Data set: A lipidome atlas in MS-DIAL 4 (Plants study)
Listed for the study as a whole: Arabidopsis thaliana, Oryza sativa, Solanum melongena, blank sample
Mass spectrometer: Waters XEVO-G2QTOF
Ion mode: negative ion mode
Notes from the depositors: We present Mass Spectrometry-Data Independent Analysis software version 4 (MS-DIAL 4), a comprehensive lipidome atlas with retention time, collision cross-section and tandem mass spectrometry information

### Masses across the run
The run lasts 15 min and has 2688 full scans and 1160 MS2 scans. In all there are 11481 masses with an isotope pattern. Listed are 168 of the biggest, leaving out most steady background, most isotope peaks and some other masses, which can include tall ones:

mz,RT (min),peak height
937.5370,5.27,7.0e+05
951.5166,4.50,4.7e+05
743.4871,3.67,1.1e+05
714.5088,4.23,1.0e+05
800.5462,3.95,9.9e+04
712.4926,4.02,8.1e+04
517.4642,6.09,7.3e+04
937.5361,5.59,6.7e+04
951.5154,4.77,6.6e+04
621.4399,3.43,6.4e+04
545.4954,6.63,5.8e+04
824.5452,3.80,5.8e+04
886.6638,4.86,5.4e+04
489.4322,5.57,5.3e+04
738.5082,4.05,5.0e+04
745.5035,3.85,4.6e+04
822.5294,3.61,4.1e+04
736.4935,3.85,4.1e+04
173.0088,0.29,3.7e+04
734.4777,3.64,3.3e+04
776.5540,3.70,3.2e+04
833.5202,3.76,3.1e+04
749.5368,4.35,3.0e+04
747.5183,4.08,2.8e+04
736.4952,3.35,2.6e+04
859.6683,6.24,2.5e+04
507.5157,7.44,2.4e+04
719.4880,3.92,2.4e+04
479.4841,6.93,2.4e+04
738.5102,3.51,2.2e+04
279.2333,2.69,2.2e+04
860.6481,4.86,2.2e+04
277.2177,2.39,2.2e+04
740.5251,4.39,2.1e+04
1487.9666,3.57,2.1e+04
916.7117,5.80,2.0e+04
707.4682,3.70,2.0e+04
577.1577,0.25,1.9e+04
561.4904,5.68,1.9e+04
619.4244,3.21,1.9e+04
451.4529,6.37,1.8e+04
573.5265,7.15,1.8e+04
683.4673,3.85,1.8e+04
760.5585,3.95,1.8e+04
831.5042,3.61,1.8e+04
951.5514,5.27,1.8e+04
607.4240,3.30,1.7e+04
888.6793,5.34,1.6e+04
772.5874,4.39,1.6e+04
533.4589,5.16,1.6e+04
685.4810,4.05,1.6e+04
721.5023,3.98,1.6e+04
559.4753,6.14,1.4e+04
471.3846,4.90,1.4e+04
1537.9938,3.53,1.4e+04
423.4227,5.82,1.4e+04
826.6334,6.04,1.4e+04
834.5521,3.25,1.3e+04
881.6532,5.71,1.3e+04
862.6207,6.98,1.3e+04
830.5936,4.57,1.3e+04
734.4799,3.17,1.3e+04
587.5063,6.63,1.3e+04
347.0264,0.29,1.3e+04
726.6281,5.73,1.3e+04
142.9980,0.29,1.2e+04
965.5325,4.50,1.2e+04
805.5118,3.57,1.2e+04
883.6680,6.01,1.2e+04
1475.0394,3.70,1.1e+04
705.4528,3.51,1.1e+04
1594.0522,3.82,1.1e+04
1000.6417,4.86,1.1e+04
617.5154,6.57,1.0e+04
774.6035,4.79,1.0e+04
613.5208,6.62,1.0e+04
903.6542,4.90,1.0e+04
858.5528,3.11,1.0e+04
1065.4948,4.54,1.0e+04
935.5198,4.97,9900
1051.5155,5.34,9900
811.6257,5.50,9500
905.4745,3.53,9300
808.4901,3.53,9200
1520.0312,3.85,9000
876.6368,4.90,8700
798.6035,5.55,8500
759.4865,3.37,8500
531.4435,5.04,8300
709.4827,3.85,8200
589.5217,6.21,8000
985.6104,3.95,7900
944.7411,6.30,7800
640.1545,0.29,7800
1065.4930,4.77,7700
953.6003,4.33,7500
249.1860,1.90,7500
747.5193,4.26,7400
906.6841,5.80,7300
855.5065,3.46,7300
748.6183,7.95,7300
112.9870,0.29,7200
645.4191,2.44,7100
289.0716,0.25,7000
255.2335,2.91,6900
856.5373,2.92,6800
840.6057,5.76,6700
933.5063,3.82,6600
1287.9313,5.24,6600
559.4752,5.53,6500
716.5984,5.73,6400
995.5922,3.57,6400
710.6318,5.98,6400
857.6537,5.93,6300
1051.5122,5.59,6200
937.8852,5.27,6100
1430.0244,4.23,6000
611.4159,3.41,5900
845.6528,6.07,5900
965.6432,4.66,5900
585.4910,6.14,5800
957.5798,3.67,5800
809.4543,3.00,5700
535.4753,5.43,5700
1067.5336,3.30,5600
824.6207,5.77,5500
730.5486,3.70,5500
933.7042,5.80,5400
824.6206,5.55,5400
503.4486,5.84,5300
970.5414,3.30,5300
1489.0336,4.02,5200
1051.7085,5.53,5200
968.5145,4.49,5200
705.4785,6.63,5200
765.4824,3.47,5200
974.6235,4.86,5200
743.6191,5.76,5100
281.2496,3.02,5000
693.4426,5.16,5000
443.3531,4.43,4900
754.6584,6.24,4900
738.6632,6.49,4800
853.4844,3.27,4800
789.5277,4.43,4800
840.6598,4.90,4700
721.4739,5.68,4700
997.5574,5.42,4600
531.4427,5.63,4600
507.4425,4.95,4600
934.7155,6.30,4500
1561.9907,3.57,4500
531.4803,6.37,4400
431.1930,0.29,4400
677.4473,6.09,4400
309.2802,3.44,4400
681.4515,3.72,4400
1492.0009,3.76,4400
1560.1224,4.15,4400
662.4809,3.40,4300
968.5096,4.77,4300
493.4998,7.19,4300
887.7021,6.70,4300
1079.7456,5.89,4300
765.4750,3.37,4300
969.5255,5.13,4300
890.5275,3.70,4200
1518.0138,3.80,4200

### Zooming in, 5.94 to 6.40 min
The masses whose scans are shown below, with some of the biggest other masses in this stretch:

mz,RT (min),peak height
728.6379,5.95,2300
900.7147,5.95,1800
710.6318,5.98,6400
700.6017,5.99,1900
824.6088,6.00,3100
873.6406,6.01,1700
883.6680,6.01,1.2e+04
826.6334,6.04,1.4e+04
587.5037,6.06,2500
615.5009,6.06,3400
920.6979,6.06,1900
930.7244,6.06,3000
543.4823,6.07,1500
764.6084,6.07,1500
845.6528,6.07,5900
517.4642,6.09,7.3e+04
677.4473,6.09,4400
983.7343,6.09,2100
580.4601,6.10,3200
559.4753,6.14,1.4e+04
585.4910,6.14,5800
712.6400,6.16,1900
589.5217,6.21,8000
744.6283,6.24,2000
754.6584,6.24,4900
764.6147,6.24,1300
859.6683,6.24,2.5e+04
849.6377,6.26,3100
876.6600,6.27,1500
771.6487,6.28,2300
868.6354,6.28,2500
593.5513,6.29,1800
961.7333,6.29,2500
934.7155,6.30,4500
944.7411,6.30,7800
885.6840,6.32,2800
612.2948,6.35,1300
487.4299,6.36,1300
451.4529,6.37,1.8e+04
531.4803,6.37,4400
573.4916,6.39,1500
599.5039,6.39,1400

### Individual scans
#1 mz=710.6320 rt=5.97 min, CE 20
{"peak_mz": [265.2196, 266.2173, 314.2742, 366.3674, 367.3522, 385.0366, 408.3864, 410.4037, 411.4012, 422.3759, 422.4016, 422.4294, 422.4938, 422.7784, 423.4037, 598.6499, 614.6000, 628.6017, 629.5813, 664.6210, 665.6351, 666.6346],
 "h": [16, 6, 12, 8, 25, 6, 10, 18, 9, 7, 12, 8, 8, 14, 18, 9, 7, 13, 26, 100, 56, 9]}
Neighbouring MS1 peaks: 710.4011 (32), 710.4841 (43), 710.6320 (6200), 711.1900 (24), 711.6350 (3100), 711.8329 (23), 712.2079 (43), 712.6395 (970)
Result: The ion is C43H84NO6-. A better scan would help confirm this. (p = 0.97).
Assigned peaks:
m/z 408.3864 C26H50NO2-
m/z 422.4016 C27H52NO2-
m/z 664.6210 C42H82NO4- (CH2O2 lost)

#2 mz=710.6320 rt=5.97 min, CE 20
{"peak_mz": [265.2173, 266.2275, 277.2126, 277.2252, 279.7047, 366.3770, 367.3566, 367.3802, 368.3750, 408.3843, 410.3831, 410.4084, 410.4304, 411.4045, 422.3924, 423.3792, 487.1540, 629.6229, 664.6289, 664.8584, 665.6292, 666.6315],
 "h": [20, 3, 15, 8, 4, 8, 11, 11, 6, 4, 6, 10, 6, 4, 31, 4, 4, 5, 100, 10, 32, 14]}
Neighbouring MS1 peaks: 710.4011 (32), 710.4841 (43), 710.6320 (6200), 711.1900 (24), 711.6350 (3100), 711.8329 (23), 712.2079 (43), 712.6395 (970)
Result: The ion is C43H84NO6-. A better scan would help confirm this. (p = 0.97).
Assigned peaks:
m/z 265.2173 C17H29O2-
m/z 367.3566 C24H47O2-
m/z 664.6289 C42H82NO4- (CH2O2 lost)

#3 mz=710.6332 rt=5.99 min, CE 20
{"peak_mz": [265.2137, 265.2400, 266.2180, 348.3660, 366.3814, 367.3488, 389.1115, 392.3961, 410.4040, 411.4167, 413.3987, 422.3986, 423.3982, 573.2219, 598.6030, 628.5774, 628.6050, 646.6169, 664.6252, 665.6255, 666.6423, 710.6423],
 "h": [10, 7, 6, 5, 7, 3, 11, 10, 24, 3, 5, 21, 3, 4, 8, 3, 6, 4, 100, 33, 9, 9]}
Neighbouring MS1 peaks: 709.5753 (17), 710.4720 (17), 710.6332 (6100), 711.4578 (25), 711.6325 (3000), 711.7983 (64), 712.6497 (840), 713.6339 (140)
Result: The ion is C43H84NO6-. A better scan would help confirm this. (p = 0.97).
Assigned peaks:
m/z 348.3660 C24H46N-
m/z 413.3987 C26H53O3-
m/z 422.3986 C27H52NO2-
m/z 628.6050 C42H78NO2-
m/z 646.6169 C42H80NO3- (CH2O2 + H2O lost)
m/z 664.6252 C42H82NO4- (CH2O2 lost)
m/z 666.6423 C42H84NO4- (CO2 lost)

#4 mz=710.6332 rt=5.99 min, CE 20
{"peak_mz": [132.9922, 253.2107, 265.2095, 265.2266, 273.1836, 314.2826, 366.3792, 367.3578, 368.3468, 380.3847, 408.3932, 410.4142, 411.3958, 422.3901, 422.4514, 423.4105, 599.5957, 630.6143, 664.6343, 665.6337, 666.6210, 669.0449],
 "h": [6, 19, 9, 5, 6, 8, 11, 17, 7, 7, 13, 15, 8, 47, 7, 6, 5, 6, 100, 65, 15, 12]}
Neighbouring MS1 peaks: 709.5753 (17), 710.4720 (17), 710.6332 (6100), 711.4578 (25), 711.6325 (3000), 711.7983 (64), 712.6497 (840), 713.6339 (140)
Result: The ion is C43H84NO6-.

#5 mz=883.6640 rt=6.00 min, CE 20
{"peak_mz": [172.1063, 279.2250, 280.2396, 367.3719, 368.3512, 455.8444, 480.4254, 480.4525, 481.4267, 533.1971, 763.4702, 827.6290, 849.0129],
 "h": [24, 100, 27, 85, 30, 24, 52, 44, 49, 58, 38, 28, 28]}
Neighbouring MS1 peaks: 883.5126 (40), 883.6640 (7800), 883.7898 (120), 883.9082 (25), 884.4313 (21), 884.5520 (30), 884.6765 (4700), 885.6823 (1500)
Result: Tentative composition C54H91O9-. A better scan would help confirm this.

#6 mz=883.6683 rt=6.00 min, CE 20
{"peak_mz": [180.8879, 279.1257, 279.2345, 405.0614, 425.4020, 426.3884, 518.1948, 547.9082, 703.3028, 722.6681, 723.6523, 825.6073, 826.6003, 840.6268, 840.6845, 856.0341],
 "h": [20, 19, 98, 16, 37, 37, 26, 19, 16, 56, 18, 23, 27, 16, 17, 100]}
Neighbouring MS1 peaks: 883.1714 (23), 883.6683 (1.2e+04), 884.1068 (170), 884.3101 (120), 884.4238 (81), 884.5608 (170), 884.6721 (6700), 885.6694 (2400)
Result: Tentative composition C54H91O9-. A better scan would help confirm this.

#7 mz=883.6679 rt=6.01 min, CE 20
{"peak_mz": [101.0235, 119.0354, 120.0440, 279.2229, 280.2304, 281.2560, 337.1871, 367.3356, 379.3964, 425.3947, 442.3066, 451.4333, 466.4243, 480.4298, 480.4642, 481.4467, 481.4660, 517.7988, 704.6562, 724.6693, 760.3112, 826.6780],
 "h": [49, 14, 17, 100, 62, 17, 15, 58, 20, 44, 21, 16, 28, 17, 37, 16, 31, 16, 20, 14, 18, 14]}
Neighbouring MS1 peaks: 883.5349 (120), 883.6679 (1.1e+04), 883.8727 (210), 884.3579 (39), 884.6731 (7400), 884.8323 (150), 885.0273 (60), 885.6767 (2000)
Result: Tentative composition C54H91O9-. A better scan would help confirm this.

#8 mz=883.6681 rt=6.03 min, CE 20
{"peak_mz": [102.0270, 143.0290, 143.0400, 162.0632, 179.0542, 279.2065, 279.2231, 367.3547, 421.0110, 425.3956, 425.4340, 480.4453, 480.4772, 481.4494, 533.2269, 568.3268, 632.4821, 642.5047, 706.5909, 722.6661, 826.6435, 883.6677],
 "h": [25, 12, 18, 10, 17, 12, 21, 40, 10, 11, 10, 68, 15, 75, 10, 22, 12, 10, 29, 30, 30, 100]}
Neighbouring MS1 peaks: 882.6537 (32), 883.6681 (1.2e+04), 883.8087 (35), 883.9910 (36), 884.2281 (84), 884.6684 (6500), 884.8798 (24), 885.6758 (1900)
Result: Tentative composition C54H91O9-. A better scan would help confirm this. Some main peaks are unassigned, so the spectrum may be mixed.

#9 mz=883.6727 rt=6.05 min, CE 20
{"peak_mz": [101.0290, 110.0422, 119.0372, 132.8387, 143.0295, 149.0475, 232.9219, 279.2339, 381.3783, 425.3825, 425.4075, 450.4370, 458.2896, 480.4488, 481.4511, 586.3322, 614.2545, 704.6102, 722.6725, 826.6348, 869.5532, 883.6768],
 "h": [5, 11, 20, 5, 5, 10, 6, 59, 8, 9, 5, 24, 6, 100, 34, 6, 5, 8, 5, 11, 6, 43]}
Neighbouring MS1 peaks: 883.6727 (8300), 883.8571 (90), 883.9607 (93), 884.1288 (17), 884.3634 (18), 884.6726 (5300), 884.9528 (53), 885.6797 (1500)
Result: Tentative composition C54H91O9-. A better scan would help confirm this. Some main peaks are unassigned, so the spectrum may be mixed.

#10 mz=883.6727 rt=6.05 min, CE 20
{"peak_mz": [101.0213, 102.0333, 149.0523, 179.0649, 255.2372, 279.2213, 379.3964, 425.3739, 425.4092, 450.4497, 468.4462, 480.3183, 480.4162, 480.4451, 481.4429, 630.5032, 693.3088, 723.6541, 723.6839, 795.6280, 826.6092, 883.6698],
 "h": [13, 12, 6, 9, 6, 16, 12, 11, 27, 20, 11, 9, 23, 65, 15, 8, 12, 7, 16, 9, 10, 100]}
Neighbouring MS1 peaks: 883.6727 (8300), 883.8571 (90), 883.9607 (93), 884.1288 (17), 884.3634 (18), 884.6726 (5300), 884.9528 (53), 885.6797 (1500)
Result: Tentative composition C54H91O9-. A better scan would help confirm this.

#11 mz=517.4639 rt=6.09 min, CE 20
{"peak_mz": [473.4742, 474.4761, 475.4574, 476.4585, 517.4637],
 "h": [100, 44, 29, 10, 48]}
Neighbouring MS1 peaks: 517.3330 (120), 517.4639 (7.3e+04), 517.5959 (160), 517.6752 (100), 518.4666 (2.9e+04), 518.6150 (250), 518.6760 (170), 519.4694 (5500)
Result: C34H61O3-; most likely C34H62O3 as [M-H]-. No structure assigned. (p = 0.99).
Candidates for C34H62O3 [M-H]-, with the chance of each:
CCCCCCCCCCCCCCCCCCCCCCCCCCCCCc1cc(O)cc(=O)o1 (in silico): 0.13
CCCCCCCCCCCCCCCCCCCCCCCCCCC(C)Cc1cc(O)cc(=O)o1 (in silico): 0.03
other: 0.84
Assigned peaks:
m/z 473.4742 C33H61O- (CO2 lost)
m/z 517.4637 C34H61O3- precursor

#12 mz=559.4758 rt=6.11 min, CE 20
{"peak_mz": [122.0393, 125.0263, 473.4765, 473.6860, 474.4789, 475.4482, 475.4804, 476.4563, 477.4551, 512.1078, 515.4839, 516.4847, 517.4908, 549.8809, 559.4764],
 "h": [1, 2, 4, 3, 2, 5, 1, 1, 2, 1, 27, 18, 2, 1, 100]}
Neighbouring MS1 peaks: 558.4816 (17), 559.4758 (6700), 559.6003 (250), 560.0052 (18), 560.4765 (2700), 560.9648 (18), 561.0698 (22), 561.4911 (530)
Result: Mass differences fit CO2 to 515.4839, C3H2O3 to 473.4765.

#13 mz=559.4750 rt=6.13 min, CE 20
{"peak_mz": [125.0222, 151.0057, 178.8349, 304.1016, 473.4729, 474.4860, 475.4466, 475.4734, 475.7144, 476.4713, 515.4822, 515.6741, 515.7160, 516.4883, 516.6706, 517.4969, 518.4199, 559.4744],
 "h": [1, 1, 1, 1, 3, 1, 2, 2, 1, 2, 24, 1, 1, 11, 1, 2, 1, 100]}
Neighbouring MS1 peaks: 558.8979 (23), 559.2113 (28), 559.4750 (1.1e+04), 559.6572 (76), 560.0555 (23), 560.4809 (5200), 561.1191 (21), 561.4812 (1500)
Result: Mass differences fit CO2 to 515.4822, C3H2O3 to 473.4729.

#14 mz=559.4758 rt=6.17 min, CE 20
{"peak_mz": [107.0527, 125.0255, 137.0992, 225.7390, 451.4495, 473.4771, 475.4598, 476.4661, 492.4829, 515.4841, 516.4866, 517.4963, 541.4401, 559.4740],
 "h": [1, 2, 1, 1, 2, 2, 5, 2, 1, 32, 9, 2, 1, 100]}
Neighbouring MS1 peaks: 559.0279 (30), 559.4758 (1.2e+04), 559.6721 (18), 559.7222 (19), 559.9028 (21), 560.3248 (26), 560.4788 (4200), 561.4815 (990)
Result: Mass differences fit CO2 to 515.4841. Ranked ion formulas (unconfirmed): C36H63O4-, score 0.33.

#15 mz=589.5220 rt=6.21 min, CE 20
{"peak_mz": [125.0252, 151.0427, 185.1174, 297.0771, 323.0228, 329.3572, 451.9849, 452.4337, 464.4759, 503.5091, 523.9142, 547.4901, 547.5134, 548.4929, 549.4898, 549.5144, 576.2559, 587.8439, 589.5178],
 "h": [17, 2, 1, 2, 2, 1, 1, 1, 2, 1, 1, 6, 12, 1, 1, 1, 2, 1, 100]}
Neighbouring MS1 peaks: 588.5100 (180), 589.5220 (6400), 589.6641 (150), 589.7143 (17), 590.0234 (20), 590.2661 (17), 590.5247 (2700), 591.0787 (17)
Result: Mass differences fit C2H2O to 547.5134.

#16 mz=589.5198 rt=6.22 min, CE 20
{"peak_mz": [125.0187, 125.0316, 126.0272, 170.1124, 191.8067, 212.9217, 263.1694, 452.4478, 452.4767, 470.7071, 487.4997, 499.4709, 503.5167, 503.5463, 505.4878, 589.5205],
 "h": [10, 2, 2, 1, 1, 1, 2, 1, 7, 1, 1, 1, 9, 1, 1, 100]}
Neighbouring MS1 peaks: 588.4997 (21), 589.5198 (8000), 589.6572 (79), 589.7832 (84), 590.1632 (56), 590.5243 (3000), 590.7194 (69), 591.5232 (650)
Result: Tentative composition C38H69O4-.

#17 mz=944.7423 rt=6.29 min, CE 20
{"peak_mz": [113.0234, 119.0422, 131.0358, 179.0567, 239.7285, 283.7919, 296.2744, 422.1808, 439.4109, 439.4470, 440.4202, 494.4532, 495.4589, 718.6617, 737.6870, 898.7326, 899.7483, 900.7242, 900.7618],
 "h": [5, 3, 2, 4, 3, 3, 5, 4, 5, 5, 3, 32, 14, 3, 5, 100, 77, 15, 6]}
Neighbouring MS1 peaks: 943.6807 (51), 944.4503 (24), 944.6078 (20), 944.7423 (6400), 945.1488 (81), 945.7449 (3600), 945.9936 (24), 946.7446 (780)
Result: The ion is C53H102NO12-. (p = 1.00).
Assigned peaks:
m/z 113.0234 C5H5O3-
m/z 179.0567 C6H11O6-
m/z 898.7326 C52H100NO10- (CH2O2 lost)

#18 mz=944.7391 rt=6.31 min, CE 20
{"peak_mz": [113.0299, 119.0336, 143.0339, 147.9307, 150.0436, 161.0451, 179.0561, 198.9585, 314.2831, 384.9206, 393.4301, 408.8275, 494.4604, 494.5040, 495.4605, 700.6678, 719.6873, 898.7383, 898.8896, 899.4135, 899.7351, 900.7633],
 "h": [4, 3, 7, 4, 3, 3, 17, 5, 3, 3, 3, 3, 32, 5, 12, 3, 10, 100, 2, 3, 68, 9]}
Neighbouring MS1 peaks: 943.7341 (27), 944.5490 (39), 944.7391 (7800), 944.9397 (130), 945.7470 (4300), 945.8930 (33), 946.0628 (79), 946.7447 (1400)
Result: Tentative composition C53H102NO12-. A better scan would help confirm this. (p = 0.78).
Assigned peaks:
m/z 179.0561 C6H11O6-
m/z 494.4604 C31H60NO3-
m/z 495.4605 C35H59O-
m/z 898.7383 C52H100NO10- (CH2O2 lost)

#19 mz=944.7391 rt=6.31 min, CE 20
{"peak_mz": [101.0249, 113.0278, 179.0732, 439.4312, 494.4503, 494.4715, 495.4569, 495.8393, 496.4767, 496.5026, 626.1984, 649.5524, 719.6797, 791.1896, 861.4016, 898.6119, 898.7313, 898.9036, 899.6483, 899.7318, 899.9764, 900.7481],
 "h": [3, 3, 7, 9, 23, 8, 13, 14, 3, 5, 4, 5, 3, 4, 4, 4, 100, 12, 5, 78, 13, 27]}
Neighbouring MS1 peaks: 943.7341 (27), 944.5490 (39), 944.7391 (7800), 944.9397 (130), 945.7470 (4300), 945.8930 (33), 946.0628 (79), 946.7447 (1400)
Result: Tentative composition C53H102NO12-. (p = 0.80).
Assigned peaks:
m/z 439.4312 C32H55-
m/z 494.4503 C35H58O-•
m/z 494.4715 C35H60N-
m/z 495.4569 C35H59O-
m/z 898.7313 C52H100NO10- (CH2O2 lost)
m/z 900.7481 C52H102NO10- (CO2 lost)

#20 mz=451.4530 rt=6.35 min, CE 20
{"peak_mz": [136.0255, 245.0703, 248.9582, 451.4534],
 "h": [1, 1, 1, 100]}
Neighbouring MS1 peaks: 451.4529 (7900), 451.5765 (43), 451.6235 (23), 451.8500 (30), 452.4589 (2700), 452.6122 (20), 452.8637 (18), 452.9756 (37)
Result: Tentative composition C30H59O2-.

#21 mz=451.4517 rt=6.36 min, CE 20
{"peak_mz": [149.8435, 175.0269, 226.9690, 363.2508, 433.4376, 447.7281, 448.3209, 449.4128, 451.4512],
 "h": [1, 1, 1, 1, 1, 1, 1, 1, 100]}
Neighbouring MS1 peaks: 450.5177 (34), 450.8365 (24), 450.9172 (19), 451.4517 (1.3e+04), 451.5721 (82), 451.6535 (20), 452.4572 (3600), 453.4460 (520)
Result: Tentative composition C30H59O2-.

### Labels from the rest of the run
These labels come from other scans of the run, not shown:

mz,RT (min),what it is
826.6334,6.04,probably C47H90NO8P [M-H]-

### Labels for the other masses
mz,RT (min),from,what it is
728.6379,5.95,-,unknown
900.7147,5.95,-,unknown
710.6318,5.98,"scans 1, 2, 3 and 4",probably C43H84NO6-
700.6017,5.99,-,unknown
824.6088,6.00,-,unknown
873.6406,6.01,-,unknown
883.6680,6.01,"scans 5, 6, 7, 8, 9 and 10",tentatively C54H91O9-
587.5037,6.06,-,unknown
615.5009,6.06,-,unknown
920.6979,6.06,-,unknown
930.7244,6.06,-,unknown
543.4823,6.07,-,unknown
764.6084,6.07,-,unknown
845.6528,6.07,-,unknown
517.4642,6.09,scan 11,probably C34H62O3 [M-H]-
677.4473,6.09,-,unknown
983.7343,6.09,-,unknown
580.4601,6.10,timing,probably [M+NO3]- of the molecule that gives 517.4642 (C34H62O3)
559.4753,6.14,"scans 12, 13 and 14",unknown
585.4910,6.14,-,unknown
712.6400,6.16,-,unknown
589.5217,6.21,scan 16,tentatively C38H69O4-
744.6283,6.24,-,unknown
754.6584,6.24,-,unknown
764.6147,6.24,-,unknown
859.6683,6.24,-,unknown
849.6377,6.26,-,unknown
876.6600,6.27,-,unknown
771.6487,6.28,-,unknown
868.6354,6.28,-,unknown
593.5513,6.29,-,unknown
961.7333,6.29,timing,probably [M+NO3]- of the molecule that gives 944.7411 (C52H101NO10)
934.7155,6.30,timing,probably [M+Cl]- of the molecule that gives 944.7411 (C52H101NO10)
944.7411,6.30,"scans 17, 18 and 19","C53H102NO12-, which with 934.7155 and 961.7333 fits [M+HCOO]- of C52H101NO10"
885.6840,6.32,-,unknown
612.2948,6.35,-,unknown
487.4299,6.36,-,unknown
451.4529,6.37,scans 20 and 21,tentatively C30H59O2-
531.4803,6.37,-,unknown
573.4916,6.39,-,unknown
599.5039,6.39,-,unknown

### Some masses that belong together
- At 6.09 min, 2 masses probably come from one molecule, C34H62O3: 517.4642 [M-H]- and 580.4601 [M+NO3]-.
- At 6.30 min, 3 masses probably come from one molecule, C52H101NO10: 944.7411 [M+HCOO]-, 934.7155 [M+Cl]- and 961.7333 [M+NO3]-.